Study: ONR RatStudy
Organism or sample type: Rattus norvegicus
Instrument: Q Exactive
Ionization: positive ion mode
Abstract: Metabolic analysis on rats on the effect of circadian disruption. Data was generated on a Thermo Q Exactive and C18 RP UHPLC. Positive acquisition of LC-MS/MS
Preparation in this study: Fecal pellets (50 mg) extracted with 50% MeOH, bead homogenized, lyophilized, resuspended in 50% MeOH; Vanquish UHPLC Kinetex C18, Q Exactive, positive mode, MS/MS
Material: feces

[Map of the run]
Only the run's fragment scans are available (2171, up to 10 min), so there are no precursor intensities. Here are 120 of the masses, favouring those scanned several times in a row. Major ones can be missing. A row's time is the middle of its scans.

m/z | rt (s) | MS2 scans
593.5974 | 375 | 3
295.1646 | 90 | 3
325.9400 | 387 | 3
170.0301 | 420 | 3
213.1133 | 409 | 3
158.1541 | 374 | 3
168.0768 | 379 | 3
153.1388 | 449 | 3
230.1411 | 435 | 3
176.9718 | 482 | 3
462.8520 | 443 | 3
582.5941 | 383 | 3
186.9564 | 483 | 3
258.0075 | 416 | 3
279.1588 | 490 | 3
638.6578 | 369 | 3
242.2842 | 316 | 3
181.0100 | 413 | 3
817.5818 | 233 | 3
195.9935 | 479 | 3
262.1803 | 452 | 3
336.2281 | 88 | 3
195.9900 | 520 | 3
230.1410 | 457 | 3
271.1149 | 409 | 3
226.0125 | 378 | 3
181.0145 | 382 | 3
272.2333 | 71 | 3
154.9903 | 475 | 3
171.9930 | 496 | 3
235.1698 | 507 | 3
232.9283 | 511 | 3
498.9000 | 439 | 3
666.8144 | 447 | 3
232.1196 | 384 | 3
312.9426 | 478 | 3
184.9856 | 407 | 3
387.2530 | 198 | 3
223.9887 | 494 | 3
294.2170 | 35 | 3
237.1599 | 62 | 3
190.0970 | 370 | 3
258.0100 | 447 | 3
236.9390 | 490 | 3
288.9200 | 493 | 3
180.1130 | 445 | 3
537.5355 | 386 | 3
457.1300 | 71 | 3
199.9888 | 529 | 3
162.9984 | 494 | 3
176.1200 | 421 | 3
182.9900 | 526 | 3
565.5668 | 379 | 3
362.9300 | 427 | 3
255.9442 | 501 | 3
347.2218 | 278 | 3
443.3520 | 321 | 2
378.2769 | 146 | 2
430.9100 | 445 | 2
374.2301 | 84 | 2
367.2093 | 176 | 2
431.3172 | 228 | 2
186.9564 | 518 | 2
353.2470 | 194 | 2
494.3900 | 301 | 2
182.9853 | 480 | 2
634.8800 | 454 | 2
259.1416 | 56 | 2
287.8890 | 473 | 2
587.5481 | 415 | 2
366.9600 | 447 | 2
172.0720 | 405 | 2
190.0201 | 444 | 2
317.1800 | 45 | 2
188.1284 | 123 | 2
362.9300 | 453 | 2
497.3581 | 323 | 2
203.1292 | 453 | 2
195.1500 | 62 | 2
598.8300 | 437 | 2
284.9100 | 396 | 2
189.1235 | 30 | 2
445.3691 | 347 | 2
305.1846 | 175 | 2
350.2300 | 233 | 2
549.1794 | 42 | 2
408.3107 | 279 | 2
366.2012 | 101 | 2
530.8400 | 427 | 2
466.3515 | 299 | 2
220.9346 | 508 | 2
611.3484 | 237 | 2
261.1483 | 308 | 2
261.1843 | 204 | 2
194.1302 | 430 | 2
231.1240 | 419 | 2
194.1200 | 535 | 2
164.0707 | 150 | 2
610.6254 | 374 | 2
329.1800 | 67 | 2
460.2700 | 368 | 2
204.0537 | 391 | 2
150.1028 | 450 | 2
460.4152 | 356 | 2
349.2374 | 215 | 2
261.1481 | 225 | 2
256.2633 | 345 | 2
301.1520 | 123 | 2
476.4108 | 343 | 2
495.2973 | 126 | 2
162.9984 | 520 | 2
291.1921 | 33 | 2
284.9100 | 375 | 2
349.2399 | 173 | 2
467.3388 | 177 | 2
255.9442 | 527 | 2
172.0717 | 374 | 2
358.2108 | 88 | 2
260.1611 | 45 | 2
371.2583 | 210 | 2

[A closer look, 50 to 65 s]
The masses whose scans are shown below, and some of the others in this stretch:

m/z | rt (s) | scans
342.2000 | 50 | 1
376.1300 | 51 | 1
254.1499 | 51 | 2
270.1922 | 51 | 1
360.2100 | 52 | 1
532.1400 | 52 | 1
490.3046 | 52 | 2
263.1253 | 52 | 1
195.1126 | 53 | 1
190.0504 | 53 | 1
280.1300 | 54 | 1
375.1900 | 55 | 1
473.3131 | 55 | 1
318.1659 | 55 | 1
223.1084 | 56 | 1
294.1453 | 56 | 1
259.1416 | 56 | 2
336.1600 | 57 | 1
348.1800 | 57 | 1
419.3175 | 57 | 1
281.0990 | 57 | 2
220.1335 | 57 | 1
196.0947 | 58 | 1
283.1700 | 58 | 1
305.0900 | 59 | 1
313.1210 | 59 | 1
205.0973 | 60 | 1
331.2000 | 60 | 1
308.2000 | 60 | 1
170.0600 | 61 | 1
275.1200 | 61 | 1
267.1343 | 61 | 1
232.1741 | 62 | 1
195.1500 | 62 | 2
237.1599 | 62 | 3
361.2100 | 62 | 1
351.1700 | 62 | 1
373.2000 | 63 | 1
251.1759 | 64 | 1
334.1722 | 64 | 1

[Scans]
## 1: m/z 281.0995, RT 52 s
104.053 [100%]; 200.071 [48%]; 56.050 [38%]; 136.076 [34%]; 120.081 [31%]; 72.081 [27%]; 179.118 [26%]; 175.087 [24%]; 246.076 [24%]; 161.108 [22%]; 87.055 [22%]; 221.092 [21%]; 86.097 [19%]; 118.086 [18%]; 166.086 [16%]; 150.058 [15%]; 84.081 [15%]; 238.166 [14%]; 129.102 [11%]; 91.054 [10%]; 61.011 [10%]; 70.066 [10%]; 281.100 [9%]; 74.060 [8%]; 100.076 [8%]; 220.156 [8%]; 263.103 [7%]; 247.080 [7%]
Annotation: Likely H-met-met-oh, CSCCC(N)C(=O)NC(CCSC)C(=O)O or a close isomer (C10H20N2O3S2, [M+H]+). Estimated probability 0.74.
Peaks: 56.050 C3H6N+ | 61.011 C2H5S+ | 70.066 C4H8N+ | 72.081 C4H10N+ | 74.060 C3H8NO+ | 84.081 C5H10N+ loss of C5H11NO3S2 | 86.097 C5H12N+ loss of C5H9NO3S2 | 87.055 C3H7N2O+ loss of C7H14O2S2 | 91.054 C7H7+ | 100.076 C5H10NO+ loss of C5H11NO2S2 | 104.053 C4H10NS+ loss of C6H11NO3S | 118.086 C5H12NO2+ loss of C5H9NOS2 | 120.081 C8H10N+ | 129.102 C6H13N2O+ loss of C4H8O2S2 | 136.076 C8H10NO+ | 150.058 C5H12NO2S+ loss of C5H9NOS | 161.108 C10H13N2+ | 166.086 C9H12NO2+ | 179.118 C10H15N2O+ | 281.100 C10H21N2O3S2+ precursor

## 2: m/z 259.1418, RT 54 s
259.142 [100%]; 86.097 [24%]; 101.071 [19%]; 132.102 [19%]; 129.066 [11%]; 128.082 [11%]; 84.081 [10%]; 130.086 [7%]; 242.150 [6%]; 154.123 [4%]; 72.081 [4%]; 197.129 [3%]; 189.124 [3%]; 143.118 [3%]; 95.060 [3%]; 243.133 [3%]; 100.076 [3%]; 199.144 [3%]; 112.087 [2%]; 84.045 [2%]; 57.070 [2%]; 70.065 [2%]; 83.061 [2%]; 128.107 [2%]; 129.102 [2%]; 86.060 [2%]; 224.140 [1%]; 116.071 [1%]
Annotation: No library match. No formula scored well. Small ions: 129.066 C5H9N2O2+, 101.071 C4H9N2O+, 95.060 C5H7N2+, 86.097 C5H12N+, 86.060 C4H8NO+, 84.081 C5H10N+, 84.045 C4H6NO+, 83.061 C4H7N2+, 72.081 C4H10N+, 70.065 C4H8N+, 57.070 C4H9+.

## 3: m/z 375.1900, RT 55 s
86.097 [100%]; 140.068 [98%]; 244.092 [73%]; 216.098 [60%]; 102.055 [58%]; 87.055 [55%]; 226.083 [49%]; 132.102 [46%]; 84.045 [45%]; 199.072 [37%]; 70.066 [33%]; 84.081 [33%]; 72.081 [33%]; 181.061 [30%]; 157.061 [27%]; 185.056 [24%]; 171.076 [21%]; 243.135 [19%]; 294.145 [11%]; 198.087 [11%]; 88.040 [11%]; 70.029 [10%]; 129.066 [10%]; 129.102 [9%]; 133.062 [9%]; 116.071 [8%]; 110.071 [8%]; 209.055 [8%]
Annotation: [M+H]+ of C15H26N4O7; a weak lead is Asn-Glu-Ile, CCC(C)C(NC(=O)C(CCC(=O)O)NC(=O)C(N)CC(N)=O)C(=O)O or something close to it. Estimated probability 0.52.
Possible structures for C15H26N4O7 [M+H]+ (probability): Asn-Glu-Ile, CCC(C)C(NC(=O)C(CCC(=O)O)NC(=O)C(N)CC(N)=O)C(=O)O: 0.34 | Asn-Glu-Leu, CC(C)CC(NC(=O)C(CCC(=O)O)NC(=O)C(N)CC(N)=O)C(=O)O: 0.03 | not listed: 0.63
Peaks: 70.029 C3H4NO+ | 70.066 C4H8N+ | 72.081 C4H10N+ | 84.045 C4H6NO+ | 84.081 C5H10N+ | 86.097 C5H12N+ | 87.055 C3H7N2O+ | 88.040 C3H6NO2+ | 102.055 C4H8NO2+ | 110.071 C5H8N3+ | 116.071 C5H10NO2+ | 129.066 C5H9N2O2+ | 129.102 C6H13N2O+ | 132.102 C6H14NO2+ | 133.062 C4H9N2O3+ | 157.061 C6H9N2O3+ | 171.076 C7H11N2O3+ | 181.061 C8H9N2O3+ loss of C7H18N2O4 | 185.056 C7H9N2O4+ loss of C8H18N2O3 | 198.087 C8H12N3O3+ loss of C7H15NO4 | 199.072 C8H11N2O4+ loss of C7H16N2O3 | 216.098 C8H14N3O4+ loss of C7H13NO3 | 226.083 C9H12N3O4+ loss of C6H15NO3 | 243.135 C11H19N2O4+ loss of C4H8N2O3 | 244.092 C9H14N3O5+ loss of C6H13NO2 | 294.145 C14H20N3O4+

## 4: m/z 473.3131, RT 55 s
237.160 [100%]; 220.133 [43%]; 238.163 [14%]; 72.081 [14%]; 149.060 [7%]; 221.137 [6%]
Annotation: Ion formula C26H41N4O4+; adduct and structure open. Estimated probability 0.91.
Peaks: 72.081 C4H10N+ | 149.060 C9H9O2+ | 220.133 C13H18NO2+ | 237.160 C13H21N2O2+

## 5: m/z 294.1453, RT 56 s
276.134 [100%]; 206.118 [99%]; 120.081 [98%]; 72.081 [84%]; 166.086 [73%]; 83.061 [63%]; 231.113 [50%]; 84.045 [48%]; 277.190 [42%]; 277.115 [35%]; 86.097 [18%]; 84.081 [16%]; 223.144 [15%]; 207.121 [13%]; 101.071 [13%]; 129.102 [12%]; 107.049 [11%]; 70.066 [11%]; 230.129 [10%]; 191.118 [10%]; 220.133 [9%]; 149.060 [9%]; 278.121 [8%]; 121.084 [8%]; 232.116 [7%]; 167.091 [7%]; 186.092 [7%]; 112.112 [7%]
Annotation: [M+H]+ of C14H19N3O4; a weak lead is Gln-Phe, NC(=O)CCC(N)C(=O)NC(Cc1ccccc1)C(=O)O or something close to it. Estimated probability 0.66. Likely class: Carboxylic acids and derivatives.
Peaks: 70.066 C4H8N+ | 72.081 C4H10N+ | 83.061 C4H7N2+ | 84.045 C4H6NO+ | 84.081 C5H10N+ | 86.097 C5H12N+ | 101.071 C4H9N2O+ loss of C10H11NO3 | 107.049 C7H7O+ loss of C7H13N3O3 | 112.112 C7H14N+ loss of C7H6N2O4 | 120.081 C8H10N+ loss of C6H10N2O4 | 129.102 C6H13N2O+ loss of C8H7NO3 | 149.060 C9H9O2+ loss of C5H11N3O2 | 166.086 C9H12NO2+ loss of C5H8N2O2 | 186.092 C12H12NO+ loss of C2H8N2O3 | 191.118 C11H15N2O+ loss of C3H5NO3 | 206.118 C12H16NO2+ loss of C2H4N2O2 | 220.133 C13H18NO2+ loss of CH2N2O2 | 223.144 C12H19N2O2+ loss of C2HNO2 | 230.129 C13H16N3O+ loss of CH2O2 + H2O | 231.113 C13H15N2O2+ loss of CH5NO2 | 276.134 C14H18N3O3+ loss of H2O

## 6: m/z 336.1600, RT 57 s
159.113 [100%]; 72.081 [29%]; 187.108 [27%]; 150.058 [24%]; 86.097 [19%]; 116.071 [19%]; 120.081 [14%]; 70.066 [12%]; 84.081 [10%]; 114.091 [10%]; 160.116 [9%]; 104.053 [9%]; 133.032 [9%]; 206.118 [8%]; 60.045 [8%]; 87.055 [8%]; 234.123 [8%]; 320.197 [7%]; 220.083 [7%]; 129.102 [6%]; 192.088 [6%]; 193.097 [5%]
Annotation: [M+H]+ of C13H25N3O5S; a weak lead is Ser-Val-Met, CSCCC(NC(=O)C(NC(=O)C(N)CO)C(C)C)C(=O)O or something close to it. Estimated probability 0.62. Likely class: Carboxylic acids and derivatives.
Peaks: 60.045 C2H6NO+ | 70.066 C4H8N+ | 72.081 C4H10N+ | 84.081 C5H10N+ | 86.097 C5H12N+ | 87.055 C3H7N2O+ | 104.053 C4H10NS+ | 114.091 C6H12NO+ | 116.071 C5H10NO2+ | 120.081 C8H10N+ | 129.102 C6H13N2O+ | 133.032 C5H9O2S+ | 150.058 C5H12NO2S+ loss of C8H14N2O3 | 159.113 C7H15N2O2+ loss of C6H11NO3S | 187.108 C8H15N2O3+ loss of C5H11NO2S | 193.097 C10H13N2O2+ | 206.118 C12H16NO2+ | 234.123 C12H16N3O2+

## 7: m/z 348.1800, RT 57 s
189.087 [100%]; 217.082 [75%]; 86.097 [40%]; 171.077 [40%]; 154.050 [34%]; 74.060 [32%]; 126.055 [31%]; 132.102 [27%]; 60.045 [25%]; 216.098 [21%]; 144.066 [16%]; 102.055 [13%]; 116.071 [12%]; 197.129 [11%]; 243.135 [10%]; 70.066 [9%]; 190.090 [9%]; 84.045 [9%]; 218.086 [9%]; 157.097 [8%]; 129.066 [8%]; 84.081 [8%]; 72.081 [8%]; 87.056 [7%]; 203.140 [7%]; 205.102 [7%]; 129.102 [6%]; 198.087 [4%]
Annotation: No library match. No formula scored well. Small ions: 144.066 C6H10NO3+, 126.055 C6H8NO2+, 116.071 C5H10NO2+, 102.055 C4H8NO2+, 87.056 C3H7N2O+, 86.097 C5H12N+, 84.081 C5H10N+, 84.045 C4H6NO+, 74.060 C3H8NO+, 72.081 C4H10N+, 70.066 C4H8N+, 60.045 C2H6NO+.

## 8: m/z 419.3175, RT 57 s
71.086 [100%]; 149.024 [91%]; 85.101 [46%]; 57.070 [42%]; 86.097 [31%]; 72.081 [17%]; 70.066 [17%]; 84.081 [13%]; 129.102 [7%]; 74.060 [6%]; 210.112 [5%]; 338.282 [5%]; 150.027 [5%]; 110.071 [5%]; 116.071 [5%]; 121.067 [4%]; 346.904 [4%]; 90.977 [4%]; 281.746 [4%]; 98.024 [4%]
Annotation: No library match. No formula scored well. Small ions: 86.097 C5H12N+, 85.101 C6H13+, 84.081 C5H10N+, 74.060 C3H8NO+, 72.081 C4H10N+, 71.086 C5H11+, 70.066 C4H8N+, 57.070 C4H9+.

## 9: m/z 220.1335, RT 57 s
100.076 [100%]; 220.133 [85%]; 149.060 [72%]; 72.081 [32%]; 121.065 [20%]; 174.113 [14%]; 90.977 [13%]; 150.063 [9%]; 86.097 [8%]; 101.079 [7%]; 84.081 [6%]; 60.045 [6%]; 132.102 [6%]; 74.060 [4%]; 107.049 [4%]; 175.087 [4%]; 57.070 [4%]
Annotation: Tentative composition C13H18NO2+. Estimated probability 0.84.
Peaks: 57.070 C4H9+ loss of C9H9NO2 | 60.045 C2H6NO+ loss of C11H12O | 72.081 C4H10N+ loss of C9H8O2 | 74.060 C3H8NO+ loss of C10H10O | 84.081 C5H10N+ loss of C8H8O2 | 86.097 C5H12N+ loss of C8H6O2 | 100.076 C5H10NO+ loss of C8H8O | 107.049 C7H7O+ loss of C6H11NO | 121.065 C8H9O+ loss of C5H9NO | 132.102 C6H14NO2+ loss of C7H4 | 149.060 C9H9O2+ loss of C4H9N | 220.133 C13H18NO2+ precursor

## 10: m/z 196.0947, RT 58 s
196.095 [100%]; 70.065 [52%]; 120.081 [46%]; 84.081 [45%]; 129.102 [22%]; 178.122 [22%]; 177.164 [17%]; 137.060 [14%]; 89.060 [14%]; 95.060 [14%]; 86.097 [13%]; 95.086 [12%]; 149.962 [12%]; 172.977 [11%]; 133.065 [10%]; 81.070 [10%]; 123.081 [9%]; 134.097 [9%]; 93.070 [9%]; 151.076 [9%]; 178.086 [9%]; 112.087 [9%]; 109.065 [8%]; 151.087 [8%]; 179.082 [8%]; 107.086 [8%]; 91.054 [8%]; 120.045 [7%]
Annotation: Tentative composition C8H15NNaO3+. This spectrum alone may not be enough to confirm it. Estimated probability 0.76.
Possible structures for C8H15NO3 [M+Na]+ (probability): N-acetyl-l-leucine, CC(=O)NC(CC(C)C)C(=O)O: 0.27 | N-Acetyl-allo-isoleucine, CCC(C)C(NC(C)=O)C(=O)O: 0.10 | not listed: 0.63
Peaks: 70.065 C4H8N+ loss of C4H7NaO3 | 81.070 C6H9+ loss of C2H6NNaO3 | 84.081 C5H10N+ loss of C3H5NaO3 | 86.097 C5H12N+ loss of C3H3NaO3 | 89.060 C4H9O2+ loss of C4H6NNaO | 91.054 C7H7+ | 93.070 C7H9+ | 95.086 C7H11+ loss of CH4NNaO3 | 107.086 C8H11+ | 109.065 C7H9O+ | 120.081 C8H10N+ | 123.081 C8H11O+ | 137.060 C8H9O2+ | 196.095 C8H15NNaO3+ precursor

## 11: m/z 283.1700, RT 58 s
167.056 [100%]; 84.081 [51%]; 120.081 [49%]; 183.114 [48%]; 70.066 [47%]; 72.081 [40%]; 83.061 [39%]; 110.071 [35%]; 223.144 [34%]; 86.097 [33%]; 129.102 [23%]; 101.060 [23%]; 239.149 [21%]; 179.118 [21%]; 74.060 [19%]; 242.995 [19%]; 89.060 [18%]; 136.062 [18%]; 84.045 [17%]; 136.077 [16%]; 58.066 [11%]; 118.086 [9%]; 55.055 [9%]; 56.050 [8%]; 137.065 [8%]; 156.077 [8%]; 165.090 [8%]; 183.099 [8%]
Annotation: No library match. No formula scored well. Small ions: 120.081 C8H10N+, 118.086 C5H12NO2+, 89.060 C4H9O2+, 86.097 C5H12N+, 84.081 C5H10N+, 83.061 C4H7N2+, 74.060 C3H8NO+, 72.081 C4H10N+, 70.066 C4H8N+, 58.066 C3H8N+, 56.050 C3H6N+, 55.055 C4H7+.

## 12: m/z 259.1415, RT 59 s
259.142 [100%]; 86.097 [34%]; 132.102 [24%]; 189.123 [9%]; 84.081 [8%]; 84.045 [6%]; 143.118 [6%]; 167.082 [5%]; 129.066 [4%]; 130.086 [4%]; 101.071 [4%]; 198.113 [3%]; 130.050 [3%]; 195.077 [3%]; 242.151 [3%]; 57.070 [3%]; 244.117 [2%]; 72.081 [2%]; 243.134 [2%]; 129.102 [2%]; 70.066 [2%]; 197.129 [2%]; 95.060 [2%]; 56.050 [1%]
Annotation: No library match. No formula scored well. Small ions: 130.050 C5H8NO3+, 129.066 C5H9N2O2+, 101.071 C4H9N2O+, 86.097 C5H12N+, 84.081 C5H10N+, 84.045 C4H6NO+, 72.081 C4H10N+, 57.070 C4H9+.

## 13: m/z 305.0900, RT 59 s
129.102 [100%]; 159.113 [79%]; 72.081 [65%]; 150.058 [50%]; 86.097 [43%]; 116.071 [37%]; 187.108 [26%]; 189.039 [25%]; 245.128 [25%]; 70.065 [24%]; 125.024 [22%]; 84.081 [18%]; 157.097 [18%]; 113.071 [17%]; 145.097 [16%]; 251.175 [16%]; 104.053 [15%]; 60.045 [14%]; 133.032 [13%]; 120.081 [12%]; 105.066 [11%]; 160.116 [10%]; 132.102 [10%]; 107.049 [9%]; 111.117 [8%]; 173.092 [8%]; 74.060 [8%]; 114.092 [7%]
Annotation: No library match. Candidate ion formulas, none certain: C11H18N2O6P+, score 0.24. Small ions: 145.097 C6H13N2O2+, 120.081 C8H10N+, 116.071 C5H10NO2+, 114.092 C6H12NO+, 113.071 C5H9N2O+, 111.117 C8H15+, 105.066 C3H9N2O2+, 86.097 C5H12N+, 84.081 C5H10N+, 74.060 C3H8NO+, 72.081 C4H10N+, 70.065 C4H8N+, 60.045 C2H6NO+.

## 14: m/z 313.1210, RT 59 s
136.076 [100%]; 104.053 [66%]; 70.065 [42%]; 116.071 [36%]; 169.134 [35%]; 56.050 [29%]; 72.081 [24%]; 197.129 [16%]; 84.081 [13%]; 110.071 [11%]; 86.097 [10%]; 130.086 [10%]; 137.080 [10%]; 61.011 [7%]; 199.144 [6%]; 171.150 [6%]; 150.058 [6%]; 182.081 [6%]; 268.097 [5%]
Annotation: Likely Methionyl-tyrosine, CSCCC(N)C(=O)NC(Cc1ccc(O)cc1)C(=O)O or a close isomer (C14H20N2O4S, [M+H]+). Estimated probability 0.75.
Peaks: 56.050 C3H6N+ | 61.011 C2H5S+ | 70.065 C4H8N+ | 72.081 C4H10N+ | 84.081 C5H10N+ | 86.097 C5H12N+ | 104.053 C4H10NS+ | 116.071 C5H10NO2+ loss of C9H11NO2S | 130.086 C6H12NO2+ loss of C8H9NO2S | 136.076 C8H10NO+ loss of C6H11NO3S | 150.058 C5H12NO2S+ loss of C9H9NO2 | 169.134 C9H17N2O+ loss of C5H4O3S | 182.081 C9H12NO3+ loss of C5H9NOS | 197.129 C10H17N2O2+ loss of C4H4O2S | 199.144 C10H19N2O2+ loss of C4H2O2S

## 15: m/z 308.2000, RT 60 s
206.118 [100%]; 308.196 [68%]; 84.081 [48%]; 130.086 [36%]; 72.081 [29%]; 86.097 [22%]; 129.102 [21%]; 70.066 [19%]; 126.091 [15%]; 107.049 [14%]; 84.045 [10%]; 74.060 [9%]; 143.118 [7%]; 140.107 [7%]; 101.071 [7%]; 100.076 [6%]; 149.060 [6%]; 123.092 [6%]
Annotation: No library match. No formula scored well. Small ions: 101.071 C4H9N2O+, 86.097 C5H12N+, 84.081 C5H10N+, 84.045 C4H6NO+, 74.060 C3H8NO+, 72.081 C4H10N+, 70.066 C4H8N+.

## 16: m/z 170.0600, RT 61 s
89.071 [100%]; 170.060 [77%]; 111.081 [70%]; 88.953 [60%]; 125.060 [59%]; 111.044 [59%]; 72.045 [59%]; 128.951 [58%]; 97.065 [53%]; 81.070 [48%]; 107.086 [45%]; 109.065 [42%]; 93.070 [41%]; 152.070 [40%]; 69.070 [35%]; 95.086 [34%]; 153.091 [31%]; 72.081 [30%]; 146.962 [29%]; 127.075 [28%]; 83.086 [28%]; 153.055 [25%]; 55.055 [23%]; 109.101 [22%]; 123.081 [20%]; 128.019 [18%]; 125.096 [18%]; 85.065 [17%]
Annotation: Tentative composition C11H8NO+. Another ion of the same compound would help confirm this. Much of the strong signal is not assigned to this ion.

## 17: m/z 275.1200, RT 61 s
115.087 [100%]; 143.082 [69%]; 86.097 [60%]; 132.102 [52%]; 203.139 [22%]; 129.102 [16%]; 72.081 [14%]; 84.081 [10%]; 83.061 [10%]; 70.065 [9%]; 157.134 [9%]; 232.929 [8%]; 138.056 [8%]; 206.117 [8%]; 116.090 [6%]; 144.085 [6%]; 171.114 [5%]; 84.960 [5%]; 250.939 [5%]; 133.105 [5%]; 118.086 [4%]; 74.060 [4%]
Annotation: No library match. No formula scored well. Small ions: 138.056 C7H8NO2+, 115.087 C5H11N2O+, 86.097 C5H12N+, 84.081 C5H10N+, 83.061 C4H7N2+, 72.081 C4H10N+, 70.065 C4H8N+.

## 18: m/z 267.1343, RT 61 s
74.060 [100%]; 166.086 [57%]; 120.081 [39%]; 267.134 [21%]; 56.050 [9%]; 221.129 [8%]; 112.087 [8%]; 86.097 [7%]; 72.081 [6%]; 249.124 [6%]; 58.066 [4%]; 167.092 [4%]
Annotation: Putatively H-Thr-Phe-OH (C13H18N2O4, [M+H]+): C(N)(C(=O)NC(Cc1ccccc1)C(=O)O)C(C)O.
Peaks: 56.050 C3H6N+ | 58.066 C3H8N+ | 72.081 C4H10N+ loss of C9H9NO4 | 74.060 C3H8NO+ loss of C10H11NO3 | 86.097 C5H12N+ loss of C8H7NO4 | 120.081 C8H10N+ phenylalanine immonium | 166.086 C9H12NO2+ (*NC(Cc1ccccc1)C(=O)O) | 221.129 C12H17N2O2+ loss of CH2O2 | 249.124 C13H17N2O3+ loss of H2O | 267.134 C13H19N2O4+ precursor

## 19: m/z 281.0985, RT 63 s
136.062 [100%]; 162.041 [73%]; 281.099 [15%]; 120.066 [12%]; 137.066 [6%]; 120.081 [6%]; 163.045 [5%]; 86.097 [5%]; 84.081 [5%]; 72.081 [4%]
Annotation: Tentatively 3-hydroxy-2-(7H-purin-6-ylcarbamoylamino)butanoic acid, CC(O)C(NC(=O)Nc1ncnc2nc[nH]c12)C(=O)O (C10H12N6O4, [M+H]+). Estimated probability 0.64.
Possible structures for C10H12N6O4 [M+H]+ (probability): 3-hydroxy-2-(7H-purin-6-ylcarbamoylamino)butanoic acid, CC(O)C(NC(=O)Nc1ncnc2nc[nH]c12)C(=O)O: 0.64 | not listed: 0.36
Peaks: 72.081 C4H10N+ | 84.081 C5H10N+ loss of C5H3N5O4 | 120.066 C4H10NO3+ loss of C6H3N5O | 136.062 C5H6N5+ loss of C5H7NO4 | 162.041 C6H4N5O+ loss of C4H9NO3 | 281.099 C10H13N6O4+ precursor

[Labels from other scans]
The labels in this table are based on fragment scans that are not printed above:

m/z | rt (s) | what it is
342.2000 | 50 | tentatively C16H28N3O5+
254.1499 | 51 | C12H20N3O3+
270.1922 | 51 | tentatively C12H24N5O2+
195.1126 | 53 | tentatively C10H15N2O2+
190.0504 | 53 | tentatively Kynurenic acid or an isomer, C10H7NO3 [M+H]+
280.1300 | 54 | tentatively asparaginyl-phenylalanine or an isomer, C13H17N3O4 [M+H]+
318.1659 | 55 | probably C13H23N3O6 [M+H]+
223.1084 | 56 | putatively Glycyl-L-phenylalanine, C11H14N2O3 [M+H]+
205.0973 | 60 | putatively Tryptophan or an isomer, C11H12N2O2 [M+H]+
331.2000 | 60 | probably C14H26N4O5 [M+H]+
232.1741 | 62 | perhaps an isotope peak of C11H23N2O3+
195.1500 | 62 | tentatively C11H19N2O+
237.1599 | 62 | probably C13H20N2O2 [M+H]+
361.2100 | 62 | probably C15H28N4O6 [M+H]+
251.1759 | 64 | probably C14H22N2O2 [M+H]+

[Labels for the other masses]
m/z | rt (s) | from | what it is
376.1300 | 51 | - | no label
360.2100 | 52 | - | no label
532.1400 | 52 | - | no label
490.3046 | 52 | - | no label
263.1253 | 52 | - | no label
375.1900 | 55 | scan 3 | tentatively Asn-Glu-Ile or an isomer, C15H26N4O7 [M+H]+
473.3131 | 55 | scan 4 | C26H41N4O4+
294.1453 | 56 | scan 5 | tentatively Gln-Phe or an isomer, C14H19N3O4 [M+H]+
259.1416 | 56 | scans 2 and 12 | no label
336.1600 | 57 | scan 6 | tentatively Ser-Val-Met or an isomer, C13H25N3O5S [M+H]+
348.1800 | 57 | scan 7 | no label
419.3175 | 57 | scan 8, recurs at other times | no label (perhaps background, or a peak's tail)
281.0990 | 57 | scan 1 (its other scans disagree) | likely H-met-met-oh or an isomer, C10H20N2O3S2 [M+H]+
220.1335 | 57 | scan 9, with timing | probably [M+H-NH3]+ of the molecule that gives 237.1599 (C13H20N2O2)
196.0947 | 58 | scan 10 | tentatively C8H15NNaO3+
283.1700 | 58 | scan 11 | no label
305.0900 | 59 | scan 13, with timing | probably [M+K]+ of the molecule that gives 267.1343 (putatively H-Thr-Phe-OH)
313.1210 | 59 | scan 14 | likely Methionyl-tyrosine or an isomer, C14H20N2O4S [M+H]+
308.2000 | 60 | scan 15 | no label
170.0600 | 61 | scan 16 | tentatively C11H8NO+ (the spectrum may be mixed)
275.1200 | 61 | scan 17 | no label
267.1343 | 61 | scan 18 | putatively H-Thr-Phe-OH, C13H18N2O4 [M+H]+
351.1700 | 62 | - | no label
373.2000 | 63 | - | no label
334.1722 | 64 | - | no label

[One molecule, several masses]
- At 61 s, 2 masses probably come from one molecule, putatively H-Thr-Phe-OH (C13H18N2O4): 267.1343 [M+H]+ and 305.0900 [M+K]+.
- At 62 s, 2 masses probably come from one molecule, C13H20N2O2: 237.1599 [M+H]+ and 220.1335 [M+H-NH3]+.